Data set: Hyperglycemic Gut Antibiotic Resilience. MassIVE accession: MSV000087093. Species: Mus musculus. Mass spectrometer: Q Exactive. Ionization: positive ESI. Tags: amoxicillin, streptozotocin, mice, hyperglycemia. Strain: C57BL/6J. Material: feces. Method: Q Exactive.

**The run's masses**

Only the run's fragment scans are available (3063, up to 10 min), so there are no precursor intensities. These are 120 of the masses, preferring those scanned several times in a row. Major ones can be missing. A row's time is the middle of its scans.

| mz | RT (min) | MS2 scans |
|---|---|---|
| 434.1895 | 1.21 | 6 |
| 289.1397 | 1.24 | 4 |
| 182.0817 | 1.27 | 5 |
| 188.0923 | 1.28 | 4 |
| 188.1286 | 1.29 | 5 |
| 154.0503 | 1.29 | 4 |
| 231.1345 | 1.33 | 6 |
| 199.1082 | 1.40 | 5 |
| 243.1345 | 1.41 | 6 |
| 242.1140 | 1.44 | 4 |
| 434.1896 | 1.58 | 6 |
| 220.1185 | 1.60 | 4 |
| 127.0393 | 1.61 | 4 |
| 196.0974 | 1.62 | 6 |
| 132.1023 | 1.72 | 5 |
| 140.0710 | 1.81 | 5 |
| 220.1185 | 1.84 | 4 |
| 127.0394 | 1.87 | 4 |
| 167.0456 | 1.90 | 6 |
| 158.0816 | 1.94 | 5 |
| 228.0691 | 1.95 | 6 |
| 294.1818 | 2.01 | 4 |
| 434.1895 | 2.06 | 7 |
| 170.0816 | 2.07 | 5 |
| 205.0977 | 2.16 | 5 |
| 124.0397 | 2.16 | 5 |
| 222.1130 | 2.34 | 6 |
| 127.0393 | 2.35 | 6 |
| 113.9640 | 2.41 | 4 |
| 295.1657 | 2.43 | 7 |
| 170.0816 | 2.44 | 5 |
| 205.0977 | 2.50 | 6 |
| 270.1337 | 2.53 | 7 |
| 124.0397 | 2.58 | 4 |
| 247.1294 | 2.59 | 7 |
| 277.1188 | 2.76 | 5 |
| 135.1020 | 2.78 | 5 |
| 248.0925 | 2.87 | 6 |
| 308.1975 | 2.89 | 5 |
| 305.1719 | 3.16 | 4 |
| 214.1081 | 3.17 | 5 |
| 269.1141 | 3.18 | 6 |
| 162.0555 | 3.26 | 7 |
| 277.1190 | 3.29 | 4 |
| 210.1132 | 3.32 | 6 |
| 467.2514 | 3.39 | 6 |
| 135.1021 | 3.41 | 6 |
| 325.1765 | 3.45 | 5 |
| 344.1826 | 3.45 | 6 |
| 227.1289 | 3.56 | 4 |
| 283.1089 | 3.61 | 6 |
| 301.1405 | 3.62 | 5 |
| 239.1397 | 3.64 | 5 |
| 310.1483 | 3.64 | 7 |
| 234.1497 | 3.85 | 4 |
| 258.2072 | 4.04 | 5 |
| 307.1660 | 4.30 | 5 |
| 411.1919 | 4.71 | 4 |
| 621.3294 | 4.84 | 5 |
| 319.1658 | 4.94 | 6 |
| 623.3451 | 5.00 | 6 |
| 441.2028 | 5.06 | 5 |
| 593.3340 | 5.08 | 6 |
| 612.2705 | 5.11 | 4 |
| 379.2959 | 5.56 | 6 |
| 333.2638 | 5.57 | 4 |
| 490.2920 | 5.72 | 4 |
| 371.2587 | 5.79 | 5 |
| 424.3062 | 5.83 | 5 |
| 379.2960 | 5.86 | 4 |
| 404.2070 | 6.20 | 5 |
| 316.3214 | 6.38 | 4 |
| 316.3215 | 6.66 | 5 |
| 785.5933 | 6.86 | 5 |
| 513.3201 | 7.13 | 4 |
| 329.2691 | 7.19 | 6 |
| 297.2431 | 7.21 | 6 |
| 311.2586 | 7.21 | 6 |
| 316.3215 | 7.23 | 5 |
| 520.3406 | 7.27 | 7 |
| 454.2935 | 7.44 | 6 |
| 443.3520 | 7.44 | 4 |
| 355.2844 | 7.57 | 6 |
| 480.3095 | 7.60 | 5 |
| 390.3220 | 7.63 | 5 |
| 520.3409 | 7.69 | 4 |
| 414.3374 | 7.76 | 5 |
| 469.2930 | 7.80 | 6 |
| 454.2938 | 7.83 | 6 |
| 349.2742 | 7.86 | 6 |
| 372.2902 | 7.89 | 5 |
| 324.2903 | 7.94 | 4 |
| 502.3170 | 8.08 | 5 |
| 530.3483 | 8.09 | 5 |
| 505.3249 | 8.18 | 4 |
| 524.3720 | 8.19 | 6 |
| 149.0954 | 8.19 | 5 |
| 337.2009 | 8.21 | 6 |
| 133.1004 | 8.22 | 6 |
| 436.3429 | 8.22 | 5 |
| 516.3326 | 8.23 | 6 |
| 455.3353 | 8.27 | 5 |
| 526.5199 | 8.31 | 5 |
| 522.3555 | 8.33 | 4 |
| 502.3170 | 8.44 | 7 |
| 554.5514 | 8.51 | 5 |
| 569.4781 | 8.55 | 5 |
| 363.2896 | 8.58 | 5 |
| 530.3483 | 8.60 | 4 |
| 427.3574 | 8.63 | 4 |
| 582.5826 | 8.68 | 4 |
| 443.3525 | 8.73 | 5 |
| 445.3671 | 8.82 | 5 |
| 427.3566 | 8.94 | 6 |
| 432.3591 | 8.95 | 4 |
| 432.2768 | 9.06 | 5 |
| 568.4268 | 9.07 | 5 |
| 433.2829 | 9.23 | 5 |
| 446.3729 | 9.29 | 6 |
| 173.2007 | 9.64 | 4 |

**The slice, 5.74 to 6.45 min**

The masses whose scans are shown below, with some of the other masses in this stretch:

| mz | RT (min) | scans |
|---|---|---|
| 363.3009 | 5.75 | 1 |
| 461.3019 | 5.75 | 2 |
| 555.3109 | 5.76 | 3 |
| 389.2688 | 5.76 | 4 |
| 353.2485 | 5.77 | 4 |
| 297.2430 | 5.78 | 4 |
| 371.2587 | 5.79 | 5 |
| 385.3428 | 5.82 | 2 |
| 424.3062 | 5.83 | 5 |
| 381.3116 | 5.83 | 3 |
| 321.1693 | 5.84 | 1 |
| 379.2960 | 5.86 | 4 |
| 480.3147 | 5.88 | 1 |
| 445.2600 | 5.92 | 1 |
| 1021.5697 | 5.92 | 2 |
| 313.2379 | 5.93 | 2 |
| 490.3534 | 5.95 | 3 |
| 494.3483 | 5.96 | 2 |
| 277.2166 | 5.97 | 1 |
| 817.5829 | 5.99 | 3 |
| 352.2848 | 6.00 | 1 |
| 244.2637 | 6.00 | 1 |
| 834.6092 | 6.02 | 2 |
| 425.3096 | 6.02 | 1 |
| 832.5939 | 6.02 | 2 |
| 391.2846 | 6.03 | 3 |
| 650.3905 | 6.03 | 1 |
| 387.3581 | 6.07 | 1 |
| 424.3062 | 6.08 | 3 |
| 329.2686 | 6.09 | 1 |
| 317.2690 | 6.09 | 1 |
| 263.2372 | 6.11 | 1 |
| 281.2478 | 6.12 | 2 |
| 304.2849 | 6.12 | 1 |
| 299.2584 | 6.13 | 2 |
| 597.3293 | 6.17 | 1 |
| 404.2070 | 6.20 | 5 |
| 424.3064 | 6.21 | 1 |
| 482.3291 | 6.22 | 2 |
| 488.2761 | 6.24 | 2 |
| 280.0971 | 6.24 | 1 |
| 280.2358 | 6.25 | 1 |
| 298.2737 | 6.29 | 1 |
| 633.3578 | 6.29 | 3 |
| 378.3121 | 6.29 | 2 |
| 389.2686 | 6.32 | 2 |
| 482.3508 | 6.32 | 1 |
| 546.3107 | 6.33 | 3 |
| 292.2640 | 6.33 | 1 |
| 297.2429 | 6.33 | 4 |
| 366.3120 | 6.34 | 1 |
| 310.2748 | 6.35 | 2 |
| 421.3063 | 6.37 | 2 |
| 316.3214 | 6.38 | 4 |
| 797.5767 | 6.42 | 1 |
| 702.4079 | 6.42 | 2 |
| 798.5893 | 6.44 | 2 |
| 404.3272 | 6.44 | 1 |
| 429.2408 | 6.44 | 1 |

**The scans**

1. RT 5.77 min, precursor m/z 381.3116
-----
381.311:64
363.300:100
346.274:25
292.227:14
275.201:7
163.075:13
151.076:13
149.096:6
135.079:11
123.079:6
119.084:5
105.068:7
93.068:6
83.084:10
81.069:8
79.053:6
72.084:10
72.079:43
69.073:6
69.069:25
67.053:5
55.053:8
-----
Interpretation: C22H41N2O3+; most likely C22H40N2O3 as [M+H]+. No structure assigned. This scan alone may not settle the call. (p = 0.75).
Peak formulas, by exact mass:
55.053 C4H7+
149.096 C10H13O+
151.076 C9H11O2+
163.075 C10H11O2+
292.227 C18H30NO2+ loss of C4H11NO
346.274 C22H36NO2+ loss of H2O + NH3
363.300 C22H39N2O2+ loss of H2O
381.311 precursor

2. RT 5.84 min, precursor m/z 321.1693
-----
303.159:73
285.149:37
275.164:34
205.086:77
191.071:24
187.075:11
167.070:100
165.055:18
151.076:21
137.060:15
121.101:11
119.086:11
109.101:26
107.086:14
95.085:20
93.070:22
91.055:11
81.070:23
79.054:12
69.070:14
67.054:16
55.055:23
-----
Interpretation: Ion formula C18H25O5+; adduct and structure open. (p = 0.93).
Peak formulas, by exact mass:
55.055 C4H7+
67.054 C5H7+
69.070 C5H9+
79.054 C6H7+
81.070 C6H9+
91.055 C7H7+
93.070 C7H9+
95.085 C7H11+
107.086 C8H11+
109.101 C8H13+
119.086 C9H11+
121.101 C9H13+
137.060 C8H9O2+ loss of C10H16O3
151.076 C9H11O2+ loss of C9H14O3
165.055 C9H9O3+ loss of C9H16O2
167.070 C9H11O3+ loss of C9H14O2
187.075 C12H11O2+ loss of C6H14O3
191.071 C11H11O3+ loss of C7H14O2
205.086 C12H13O3+ loss of C6H12O2
275.164 C17H23O3+ loss of CH2O2
285.149 C18H21O3+ loss of 2 H2O
303.159 C18H23O4+ loss of H2O

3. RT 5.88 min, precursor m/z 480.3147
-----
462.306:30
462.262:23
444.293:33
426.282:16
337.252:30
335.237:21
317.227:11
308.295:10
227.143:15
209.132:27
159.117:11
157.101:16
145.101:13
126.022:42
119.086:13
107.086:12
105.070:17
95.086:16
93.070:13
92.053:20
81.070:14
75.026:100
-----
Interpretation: C27H46NO4S+; most likely C27H45NO4S as [M+H]+. No structure assigned. (p = 0.93).
Peak formulas, by exact mass:
75.026 C3H7S+
81.070 C6H9+
92.053 C3H10NS+
93.070 C7H9+
95.086 C7H11+
105.070 C8H9+
107.086 C8H11+
119.086 C9H11+
126.022 C2H8NO3S+
145.101 C11H13+
157.101 C12H13+
159.117 C12H15+
209.132 C16H17+
227.143 C16H19O+
308.295 C20H38NO+ loss of C7H8O3S
317.227 C24H29+
335.237 C24H31O+
337.252 C24H33O+
426.282 C27H40NOS+ loss of 3 H2O
444.293 C27H42NO2S+ loss of 2 H2O
462.306 C27H44NO3S+ loss of H2O
Ranked candidates for C27H45NO4S [M+H]+:
14% CSCCNC(=O)CCC(C)C1CCC2C3C(O)CC4CC(O)CCC4(C)C3CC(=O)C12C (in silico)
86% other

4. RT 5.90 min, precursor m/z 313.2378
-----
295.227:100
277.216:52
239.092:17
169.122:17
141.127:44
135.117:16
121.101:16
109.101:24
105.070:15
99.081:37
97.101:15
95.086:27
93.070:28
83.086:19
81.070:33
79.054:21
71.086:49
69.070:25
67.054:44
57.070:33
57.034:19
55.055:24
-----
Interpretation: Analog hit: 8-hydroxy-8-(3-octyloxiran-2-yl)octanoic acid | CCCCCCCCC1OC1C(O)CCCCCCC(=O)O | [M+H-H2O]+ | delta +15.9949 | +O. That gives C18H33O4+. The scaffold is a hypothesis.
Peak formulas, by exact mass:
55.055 C4H7+
57.070 C4H9+
67.054 C5H7+
69.070 C5H9+
71.086 C5H11+
79.054 C6H7+
81.070 C6H9+
83.086 C6H11+
93.070 C7H9+
95.086 C7H11+
97.101 C7H13+
99.081 C6H11O+
105.070 C8H9+
109.101 C8H13+
121.101 C9H13+ loss of C9H20O4
135.117 C10H15+ loss of C8H18O4
141.127 C9H17O+ loss of C9H16O3
277.216 C18H29O2+ loss of 2 H2O
295.227 C18H31O3+ loss of H2O

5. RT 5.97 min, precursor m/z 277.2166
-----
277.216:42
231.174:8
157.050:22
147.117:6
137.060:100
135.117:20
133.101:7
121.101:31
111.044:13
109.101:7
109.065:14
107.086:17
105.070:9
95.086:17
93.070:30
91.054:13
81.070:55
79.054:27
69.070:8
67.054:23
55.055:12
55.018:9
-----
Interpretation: Ion formula C18H29O2+; adduct and structure open. (p = 1.00).
Peak formulas, by exact mass:
55.018 C3H3O+
55.055 C4H7+
67.054 C5H7+
69.070 C5H9+
79.054 C6H7+ loss of C12H22O2
81.070 C6H9+ loss of C12H20O2
91.054 C7H7+ loss of C11H22O2
93.070 C7H9+ loss of C11H20O2
95.086 C7H11+ loss of C11H18O2
105.070 C8H9+ loss of C10H20O2
107.086 C8H11+ loss of C10H18O2
109.065 C7H9O+ loss of C11H20O
109.101 C8H13+ loss of C10H16O2
111.044 C6H7O2+ loss of C12H22
121.101 C9H13+ loss of C9H16O2
133.101 C10H13+ loss of C8H16O2
135.117 C10H15+ loss of C8H14O2
137.060 C8H9O2+ loss of C10H20
147.117 C11H15+ loss of C7H14O2
231.174 C16H23O+ loss of C2H6O
277.216 precursor

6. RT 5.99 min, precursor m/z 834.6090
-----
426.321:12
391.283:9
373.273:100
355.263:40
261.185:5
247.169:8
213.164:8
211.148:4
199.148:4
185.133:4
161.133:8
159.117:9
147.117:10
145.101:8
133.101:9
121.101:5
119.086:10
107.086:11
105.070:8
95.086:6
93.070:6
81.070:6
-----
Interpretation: [2M+NH4]+ of C24H40O5; best candidate, uncertain: cholic acid, CC(CCC(=O)O)C1CCC2C3C(O)CC4CC(O)CCC4(C)C3CC(O)C12C. Another ion of the same compound would help confirm this. (p = 0.53).
Peak formulas, by exact mass:
81.070 C6H9+
93.070 C7H9+
95.086 C7H11+
105.070 C8H9+
107.086 C8H11+
119.086 C9H11+
121.101 C9H13+
133.101 C10H13+
145.101 C11H13+
147.117 C11H15+
159.117 C12H15+
161.133 C12H17+
185.133 C14H17+
199.148 C15H19+
211.148 C16H19+
213.164 C16H21+
247.169 C16H23O2+
261.185 C17H25O2+
355.263 C24H35O2+
373.273 C24H37O3+
391.283 C24H39O4+
426.321 C24H44NO5+

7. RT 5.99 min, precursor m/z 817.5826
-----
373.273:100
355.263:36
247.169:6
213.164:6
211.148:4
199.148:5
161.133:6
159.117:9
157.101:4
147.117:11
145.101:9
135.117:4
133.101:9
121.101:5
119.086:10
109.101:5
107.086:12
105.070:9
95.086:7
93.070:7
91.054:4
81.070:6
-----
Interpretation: Appears at about the same time as scan 6, and together they fit one molecule, C24H40O5, as [2M+NH4]+ there and [2M+H]+ here. The ion is then C48H81O10+.
Peak formulas, by exact mass:
81.070 C6H9+
91.054 C7H7+
93.070 C7H9+
95.086 C7H11+
105.070 C8H9+
107.086 C8H11+
109.101 C8H13+
119.086 C9H11+
121.101 C9H13+
133.101 C10H13+
135.117 C10H15+
145.101 C11H13+
147.117 C11H15+
157.101 C12H13+
159.117 C12H15+
161.133 C12H17+
199.148 C15H19+
211.148 C16H19+
213.164 C16H21+
247.169 C16H23O2+
355.263 C24H35O2+
373.273 C24H37O3+

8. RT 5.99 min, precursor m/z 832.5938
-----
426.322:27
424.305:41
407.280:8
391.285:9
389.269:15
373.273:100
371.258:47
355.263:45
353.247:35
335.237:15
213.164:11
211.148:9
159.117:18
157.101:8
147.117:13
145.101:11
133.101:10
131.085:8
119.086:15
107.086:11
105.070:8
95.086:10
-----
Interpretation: Ion formula probably C48H82NO10+. (p = 0.82).
Peak formulas, by exact mass:
95.086 C7H11+
105.070 C8H9+
107.086 C8H11+
119.086 C9H11+
131.085 C10H11+
133.101 C10H13+
145.101 C11H13+
147.117 C11H15+
157.101 C12H13+
159.117 C12H15+
211.148 C16H19+
213.164 C16H21+
335.237 C24H31O+
353.247 C24H33O2+
355.263 C24H35O2+
371.258 C24H35O3+
373.273 C24H37O3+
389.269 C24H37O4+
391.285 C24H39O4+
407.280 C24H39O5+
424.305 C24H42NO5+
426.322 C24H44NO5+

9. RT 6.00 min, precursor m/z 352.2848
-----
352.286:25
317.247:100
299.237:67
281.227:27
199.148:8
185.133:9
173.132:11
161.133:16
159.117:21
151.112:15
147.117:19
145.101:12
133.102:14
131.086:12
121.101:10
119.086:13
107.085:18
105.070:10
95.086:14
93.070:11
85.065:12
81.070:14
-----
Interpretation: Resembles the [M+NH4]+ spectrum of 12-Ketolithocholic acid (CC(CCC(=O)O)C1CCC2C3CCC4CC(O)CCC4(C)C3CC(=O)C12C, m/z 408.3108); the precursor differs by -C3H4O. So [M+NH4]+ of C21H34O3. The scaffold is a hypothesis.
Peak formulas, by exact mass:
81.070 C6H9+
85.065 C5H9O+
93.070 C7H9+
95.086 C7H11+
105.070 C8H9+
107.085 C8H11+
119.086 C9H11+
121.101 C9H13+
131.086 C10H11+
133.102 C10H13+
145.101 C11H13+
147.117 C11H15+
159.117 C12H15+
161.133 C12H17+ loss of C9H21NO3
173.132 C13H17+
185.133 C14H17+
281.227 C21H29+
299.237 C21H31O+ loss of 2 H2O + NH3
317.247 C21H33O2+ loss of H2O + NH3
352.286 precursor

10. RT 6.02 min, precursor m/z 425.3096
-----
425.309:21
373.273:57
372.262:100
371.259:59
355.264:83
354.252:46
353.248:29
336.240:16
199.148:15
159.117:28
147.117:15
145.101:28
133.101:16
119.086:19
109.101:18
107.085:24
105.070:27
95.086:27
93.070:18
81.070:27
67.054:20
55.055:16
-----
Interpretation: Ion formula C24H42NO5+; adduct and structure open. (p = 0.98) Class: Steroids and steroid derivatives. What was isolated is the M+1 isotope of that ion.

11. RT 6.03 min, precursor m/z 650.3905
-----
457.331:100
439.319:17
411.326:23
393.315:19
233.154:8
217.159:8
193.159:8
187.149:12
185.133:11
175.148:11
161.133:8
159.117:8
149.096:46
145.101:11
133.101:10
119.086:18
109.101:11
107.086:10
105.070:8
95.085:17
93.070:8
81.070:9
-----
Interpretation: C35H56NO10+; most likely C35H52O10 as [M+NH4]+. No structure assigned. (p = 0.94).
Peak formulas, by exact mass:
81.070 C6H9+
93.070 C7H9+
95.085 C7H11+
105.070 C8H9+
107.086 C8H11+
109.101 C8H13+
119.086 C9H11+
133.101 C10H13+
145.101 C11H13+
149.096 C10H13O+
159.117 C12H15+
161.133 C12H17+
175.148 C13H19+
185.133 C14H17+
187.149 C14H19+
193.159 C13H21O+
217.159 C15H21O+
233.154 C15H21O2+
393.315 C28H41O+
411.326 C28H43O2+
439.319 C29H43O3+
457.331 C29H45O4+ loss of C6H11NO6

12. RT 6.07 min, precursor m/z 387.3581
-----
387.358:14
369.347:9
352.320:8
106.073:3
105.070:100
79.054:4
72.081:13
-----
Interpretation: C22H47N2O3+; most likely C22H46N2O3 as [M+H]+. No structure assigned. (p = 0.92).
Peak formulas, by exact mass:
72.081 C4H10N+
105.070 C8H9+
352.320 C22H42NO2+ loss of H2O + NH3
369.347 C22H45N2O2+ loss of H2O
387.358 precursor

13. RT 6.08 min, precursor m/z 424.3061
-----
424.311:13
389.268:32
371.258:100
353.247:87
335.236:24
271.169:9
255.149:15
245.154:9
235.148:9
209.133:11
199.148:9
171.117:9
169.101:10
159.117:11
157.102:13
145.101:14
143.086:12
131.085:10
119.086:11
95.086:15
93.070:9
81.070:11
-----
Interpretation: Ion formula C24H42NO5+; adduct and structure open. (p = 1.00).
Peak formulas, by exact mass:
81.070 C6H9+
93.070 C7H9+
95.086 C7H11+
119.086 C9H11+
131.085 C10H11+
143.086 C11H11+
145.101 C11H13+
157.102 C12H13+
159.117 C12H15+
169.101 C13H13+
171.117 C13H15+
199.148 C15H19+
209.133 C16H17+
335.236 C24H31O+
353.247 C24H33O2+
371.258 C24H35O3+ loss of 2 H2O + NH3
389.268 C24H37O4+ loss of H2O + NH3
424.311 precursor

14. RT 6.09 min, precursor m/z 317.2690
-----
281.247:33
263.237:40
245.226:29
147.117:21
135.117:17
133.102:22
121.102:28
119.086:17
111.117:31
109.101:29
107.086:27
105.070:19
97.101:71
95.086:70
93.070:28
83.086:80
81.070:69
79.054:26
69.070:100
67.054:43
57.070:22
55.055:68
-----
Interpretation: C18H37O4+; most likely C18H36O4 as [M+H]+. No structure assigned. (p = 0.96). Class: Fatty Acyls.
Peak formulas, by exact mass:
55.055 C4H7+
57.070 C4H9+
67.054 C5H7+
69.070 C5H9+
79.054 C6H7+
81.070 C6H9+
83.086 C6H11+
93.070 C7H9+
95.086 C7H11+
97.101 C7H13+
105.070 C8H9+
107.086 C8H11+
109.101 C8H13+
111.117 C8H15+
119.086 C9H11+
121.102 C9H13+
133.102 C10H13+
135.117 C10H15+
147.117 C11H15+
245.226 C18H29+
263.237 C18H31O+ loss of 3 H2O
281.247 C18H33O2+ loss of 2 H2O

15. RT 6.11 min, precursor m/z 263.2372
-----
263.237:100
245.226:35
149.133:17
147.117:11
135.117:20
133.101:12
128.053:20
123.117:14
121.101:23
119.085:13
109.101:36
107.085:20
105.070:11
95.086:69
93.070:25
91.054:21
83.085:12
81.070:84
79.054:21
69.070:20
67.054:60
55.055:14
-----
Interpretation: Ion formula C18H31O+; adduct and structure open. (p = 1.00).
Peak formulas, by exact mass:
55.055 C4H7+
67.054 C5H7+ loss of C13H24O
69.070 C5H9+ loss of C13H22O
79.054 C6H7+ loss of C12H24O
81.070 C6H9+ loss of C12H22O
83.085 C6H11+ loss of C12H20O
91.054 C7H7+ loss of C11H24O
93.070 C7H9+ loss of C11H22O
95.086 C7H11+ loss of C11H20O
105.070 C8H9+ loss of C10H22O
107.085 C8H11+ loss of C10H20O
109.101 C8H13+ loss of C10H18O
119.085 C9H11+ loss of C9H20O
121.101 C9H13+ loss of C9H18O
123.117 C9H15+ loss of C9H16O
133.101 C10H13+ loss of C8H18O
135.117 C10H15+ loss of C8H16O
147.117 C11H15+ loss of C7H16O
149.133 C11H17+ loss of C7H14O
245.226 C18H29+ loss of H2O
263.237 precursor

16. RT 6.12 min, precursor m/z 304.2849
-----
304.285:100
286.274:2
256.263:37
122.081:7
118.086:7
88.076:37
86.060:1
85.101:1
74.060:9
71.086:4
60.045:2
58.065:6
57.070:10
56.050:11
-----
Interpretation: Ion formula C17H38NO3+; adduct and structure open. (p = 0.98).
Peak formulas, by exact mass:
56.050 C3H6N+
57.070 C4H9+
58.065 C3H8N+
60.045 C2H6NO+
71.086 C5H11+
74.060 C3H8NO+
88.076 C4H10NO+
118.086 C5H12NO2+ loss of C12H26O
122.081 C4H12NO3+ loss of C13H26
256.263 C16H34NO+ loss of CH4O2
286.274 C17H36NO2+ loss of H2O
304.285 precursor

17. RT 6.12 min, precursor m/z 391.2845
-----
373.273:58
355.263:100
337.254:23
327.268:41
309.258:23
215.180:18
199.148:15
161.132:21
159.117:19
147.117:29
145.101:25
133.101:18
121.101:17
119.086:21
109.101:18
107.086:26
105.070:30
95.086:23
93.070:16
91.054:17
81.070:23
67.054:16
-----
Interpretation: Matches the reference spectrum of cholic acid. Formula C24H40O5, ion [M+H-H2O]+, structure CC(CCC(=O)O)C1CCC2C3C(O)CC4CC(O)CCC4(C)C3CC(O)C12C.
Peak formulas, by exact mass:
67.054 C5H7+
81.070 C6H9+
91.054 C7H7+
93.070 C7H9+
95.086 C7H11+
105.070 C8H9+
107.086 C8H11+
109.101 C8H13+
119.086 C9H11+
121.101 C9H13+
133.101 C10H13+
145.101 C11H13+
147.117 C11H15+
159.117 C12H15+
161.132 C12H17+
199.148 C15H19+ loss of C9H20O4
215.180 C16H23+ loss of C8H16O4
309.258 C23H33+
337.254 C24H33O+ loss of 3 H2O
355.263 C24H35O2+ loss of 2 H2O
373.273 C24H37O3+ loss of H2O

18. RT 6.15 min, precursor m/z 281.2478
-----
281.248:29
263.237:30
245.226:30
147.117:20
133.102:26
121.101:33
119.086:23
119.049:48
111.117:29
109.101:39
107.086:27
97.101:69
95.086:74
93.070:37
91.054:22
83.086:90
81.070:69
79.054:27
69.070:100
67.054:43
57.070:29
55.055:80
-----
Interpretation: Comes out with scan 14, and the two masses fit one molecule, C18H36O4, as [M+H]+ there and [M+H-2H2O]+ here. The ion is then C18H33O2+.
Peak formulas, by exact mass:
55.055 C4H7+
57.070 C4H9+
67.054 C5H7+
69.070 C5H9+
79.054 C6H7+
81.070 C6H9+
83.086 C6H11+ loss of C12H22O2
91.054 C7H7+
93.070 C7H9+ loss of C11H24O2
95.086 C7H11+ loss of C11H22O2
97.101 C7H13+ loss of C11H20O2
107.086 C8H11+ loss of C10H22O2
109.101 C8H13+ loss of C10H20O2
111.117 C8H15+ loss of C10H18O2
119.086 C9H11+
121.101 C9H13+ loss of C9H20O2
133.102 C10H13+
147.117 C11H15+
245.226 C18H29+ loss of 2 H2O
263.237 C18H31O+ loss of H2O
281.248 precursor

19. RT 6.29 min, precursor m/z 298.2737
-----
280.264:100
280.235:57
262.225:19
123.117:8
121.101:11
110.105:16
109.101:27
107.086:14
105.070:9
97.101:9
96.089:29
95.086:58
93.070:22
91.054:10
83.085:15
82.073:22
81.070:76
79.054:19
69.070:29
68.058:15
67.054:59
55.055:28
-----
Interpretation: Ion formula C18H36NO2+; adduct and structure open. Possibly formed in the source. (p = 0.97).
Peak formulas, by exact mass:
55.055 C4H7+
67.054 C5H7+
69.070 C5H9+
79.054 C6H7+
81.070 C6H9+
83.085 C6H11+
91.054 C7H7+
93.070 C7H9+
95.086 C7H11+
97.101 C7H13+
105.070 C8H9+
107.086 C8H11+
109.101 C8H13+ loss of C10H23NO2
121.101 C9H13+
123.117 C9H15+ loss of C9H21NO2
280.264 C18H34NO+ loss of H2O

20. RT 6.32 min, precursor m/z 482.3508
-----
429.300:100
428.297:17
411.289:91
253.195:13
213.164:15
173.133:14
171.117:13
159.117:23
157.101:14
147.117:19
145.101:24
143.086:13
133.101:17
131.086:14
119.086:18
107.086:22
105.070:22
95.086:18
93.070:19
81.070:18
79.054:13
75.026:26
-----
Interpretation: Level 3: related to the [M+NH4]+ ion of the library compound, CCC1C(O)C2C(CC(O)C3(C)C(C(C)CC(C)C(=O)O)CCC23)C2(C)CCC(O)CC12, with +O -H2 (+13.9793 Da). Ion C27H48NO6+, neutral C27H44O6. Reads as CH2 oxidized to a carbonyl. The link is tentative.
Peak formulas, by exact mass:
79.054 C6H7+
81.070 C6H9+
93.070 C7H9+
95.086 C7H11+
105.070 C8H9+
107.086 C8H11+
119.086 C9H11+
131.086 C10H11+
133.101 C10H13+
143.086 C11H11+
145.101 C11H13+
147.117 C11H15+
157.101 C12H13+
159.117 C12H15+
171.117 C13H15+
173.133 C13H17+
213.164 C16H21+
253.195 C19H25+
411.289 C27H39O3+
429.300 C27H41O4+ loss of 2 H2O + NH3

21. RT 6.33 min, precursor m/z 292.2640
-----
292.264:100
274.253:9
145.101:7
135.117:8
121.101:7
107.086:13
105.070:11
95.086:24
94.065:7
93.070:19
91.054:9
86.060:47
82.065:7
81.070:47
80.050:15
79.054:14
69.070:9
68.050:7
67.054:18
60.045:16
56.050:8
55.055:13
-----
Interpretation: Ion formula C19H34NO+; adduct and structure open. (p = 0.92).
Peak formulas, by exact mass:
55.055 C4H7+
56.050 C3H6N+
60.045 C2H6NO+
67.054 C5H7+
68.050 C4H6N+
69.070 C5H9+
79.054 C6H7+
80.050 C5H6N+
81.070 C6H9+
82.065 C5H8N+
86.060 C4H8NO+
91.054 C7H7+
93.070 C7H9+ loss of C12H25NO
94.065 C6H8N+ loss of C13H26O
95.086 C7H11+ loss of C12H23NO
105.070 C8H9+ loss of C11H25NO
107.086 C8H11+ loss of C11H23NO
121.101 C9H13+ loss of C10H21NO
135.117 C10H15+ loss of C9H19NO
145.101 C11H13+
274.253 C19H32N+ loss of H2O
292.264 precursor

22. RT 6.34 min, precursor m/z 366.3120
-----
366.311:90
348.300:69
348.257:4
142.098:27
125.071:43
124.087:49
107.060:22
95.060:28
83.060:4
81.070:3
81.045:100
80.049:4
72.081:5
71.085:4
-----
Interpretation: C21H40N3O2+; most likely C21H39N3O2 as [M+H]+. No structure assigned. (p = 0.98). Class: Fatty Acyls.
Peak formulas, by exact mass:
72.081 C4H10N+
80.049 C5H6N+
81.045 C4H5N2+
95.060 C5H7N2+
107.060 C6H7N2+
124.087 C6H10N3+
125.071 C6H9N2O+
142.098 C6H12N3O+
348.300 C21H38N3O+ loss of H2O
366.311 precursor
Ranked candidates for C21H39N3O2 [M+H]+:
17% CCCCCCCCCCCCCCC(=O)NC(CO)Cc1cnc[nH]1 (in silico)
83% other

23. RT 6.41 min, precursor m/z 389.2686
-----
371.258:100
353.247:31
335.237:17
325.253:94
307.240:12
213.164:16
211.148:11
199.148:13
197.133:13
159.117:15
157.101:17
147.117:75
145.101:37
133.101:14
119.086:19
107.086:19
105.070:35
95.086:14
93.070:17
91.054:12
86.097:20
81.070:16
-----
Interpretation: Level 4: C24H37O4+.
Peak formulas, by exact mass:
81.070 C6H9+
91.054 C7H7+
93.070 C7H9+
95.086 C7H11+
105.070 C8H9+
107.086 C8H11+
119.086 C9H11+
133.101 C10H13+
145.101 C11H13+
147.117 C11H15+
157.101 C12H13+
159.117 C12H15+
197.133 C15H17+ loss of C9H20O4
199.148 C15H19+ loss of C9H18O4
211.148 C16H19+ loss of C8H18O4
213.164 C16H21+ loss of C8H16O4
325.253 C23H33O+ loss of CH2O2 + H2O
335.237 C24H31O+ loss of 3 H2O
353.247 C24H33O2+ loss of 2 H2O
371.258 C24H35O3+ loss of H2O

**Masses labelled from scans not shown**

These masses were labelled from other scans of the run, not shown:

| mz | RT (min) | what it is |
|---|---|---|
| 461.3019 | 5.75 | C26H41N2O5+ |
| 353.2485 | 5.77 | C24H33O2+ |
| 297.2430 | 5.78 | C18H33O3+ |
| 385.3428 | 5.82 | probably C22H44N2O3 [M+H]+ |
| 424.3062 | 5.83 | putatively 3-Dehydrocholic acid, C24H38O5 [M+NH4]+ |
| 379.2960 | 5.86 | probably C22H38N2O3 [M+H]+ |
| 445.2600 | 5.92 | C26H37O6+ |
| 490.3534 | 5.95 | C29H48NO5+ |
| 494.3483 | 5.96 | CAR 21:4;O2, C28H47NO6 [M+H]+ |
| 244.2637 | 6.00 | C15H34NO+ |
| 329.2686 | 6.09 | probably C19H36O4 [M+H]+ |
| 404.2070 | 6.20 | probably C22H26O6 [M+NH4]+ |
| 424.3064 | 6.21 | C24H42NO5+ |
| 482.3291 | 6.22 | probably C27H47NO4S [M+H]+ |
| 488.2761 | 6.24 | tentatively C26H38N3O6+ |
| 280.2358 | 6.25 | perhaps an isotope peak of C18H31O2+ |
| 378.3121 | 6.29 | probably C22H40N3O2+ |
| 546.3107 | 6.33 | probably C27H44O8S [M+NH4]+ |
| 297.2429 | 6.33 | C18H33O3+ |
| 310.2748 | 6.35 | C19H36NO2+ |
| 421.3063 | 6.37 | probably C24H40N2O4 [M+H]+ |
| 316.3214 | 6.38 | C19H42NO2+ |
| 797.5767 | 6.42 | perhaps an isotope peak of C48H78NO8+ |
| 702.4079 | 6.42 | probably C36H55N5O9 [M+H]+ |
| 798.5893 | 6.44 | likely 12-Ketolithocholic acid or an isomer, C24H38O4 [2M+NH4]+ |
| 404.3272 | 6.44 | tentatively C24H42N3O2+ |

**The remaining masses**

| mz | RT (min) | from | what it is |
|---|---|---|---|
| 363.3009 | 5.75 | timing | probably [M+H-H2O]+ of the molecule that gives 381.3116 (C22H40N2O3) |
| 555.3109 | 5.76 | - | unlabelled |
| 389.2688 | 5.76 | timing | probably [M+H-H2O]+ of the molecule that gives 424.3062 (putatively 3-Dehydrocholic acid) |
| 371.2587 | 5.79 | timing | probably [M+H-2H2O]+ of the molecule that gives 424.3062 (putatively 3-Dehydrocholic acid) |
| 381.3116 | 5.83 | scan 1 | probably C22H40N2O3 [M+H]+ |
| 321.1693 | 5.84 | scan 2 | C18H25O5+ |
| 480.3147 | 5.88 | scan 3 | probably C27H45NO4S [M+H]+ |
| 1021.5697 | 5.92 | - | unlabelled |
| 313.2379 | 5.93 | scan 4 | C18H33O4+ |
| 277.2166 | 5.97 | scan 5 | C18H29O2+ |
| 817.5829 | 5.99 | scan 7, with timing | probably [2M+H]+ of the molecule that gives 834.6092 (tentatively cholic acid) |
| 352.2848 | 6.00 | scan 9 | probably C21H34O3 [M+NH4]+ |
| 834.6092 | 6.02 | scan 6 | tentatively cholic acid, C24H40O5 [2M+NH4]+ |
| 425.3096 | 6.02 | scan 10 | perhaps an isotope peak of C24H42NO5+ |
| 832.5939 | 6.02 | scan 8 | tentatively C48H82NO10+ |
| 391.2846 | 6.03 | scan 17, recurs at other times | putatively cholic acid, C24H40O5 [M+H-H2O]+ (perhaps background, or a peak's tail) |
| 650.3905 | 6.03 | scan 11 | probably C35H52O10 [M+NH4]+ |
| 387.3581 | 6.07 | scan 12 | probably C22H46N2O3 [M+H]+ |
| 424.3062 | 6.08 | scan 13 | C24H42NO5+ |
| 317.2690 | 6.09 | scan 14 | probably C18H36O4 [M+H]+ |
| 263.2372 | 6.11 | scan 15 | C18H31O+ |
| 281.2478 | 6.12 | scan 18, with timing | probably [M+H-2H2O]+ of the molecule that gives 317.2690 (C18H36O4) |
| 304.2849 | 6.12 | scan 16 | C17H38NO3+ |
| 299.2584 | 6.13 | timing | probably [M+H-H2O]+ of the molecule that gives 317.2690 (C18H36O4) |
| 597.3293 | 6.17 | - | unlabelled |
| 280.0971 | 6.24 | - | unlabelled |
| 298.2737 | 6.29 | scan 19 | C18H36NO2+ |
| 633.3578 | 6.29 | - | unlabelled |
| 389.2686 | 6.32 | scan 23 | C24H37O4+ |
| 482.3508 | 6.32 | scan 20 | probably C27H44O6 [M+NH4]+ |
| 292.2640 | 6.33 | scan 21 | C19H34NO+ |
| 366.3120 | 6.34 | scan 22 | probably C21H39N3O2 [M+H]+ |
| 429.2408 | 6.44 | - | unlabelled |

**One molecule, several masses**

- At 5.83 min, 3 masses probably come from one molecule, putatively 3-Dehydrocholic acid (C24H38O5): 424.3062 [M+NH4]+, 389.2688 [M+H-H2O]+ and 371.2587 [M+H-2H2O]+.
- At 5.83 min, 2 masses probably come from one molecule, C22H40N2O3: 381.3116 [M+H]+ and 363.3009 [M+H-H2O]+.
- At 6.02 min, 2 masses probably come from one molecule, tentatively cholic acid (C24H40O5): 834.6092 [2M+NH4]+ and 817.5829 [2M+H]+.
- At 6.09 min, 3 masses probably come from one molecule, C18H36O4: 317.2690 [M+H]+, 299.2584 [M+H-H2O]+ and 281.2478 [M+H-2H2O]+.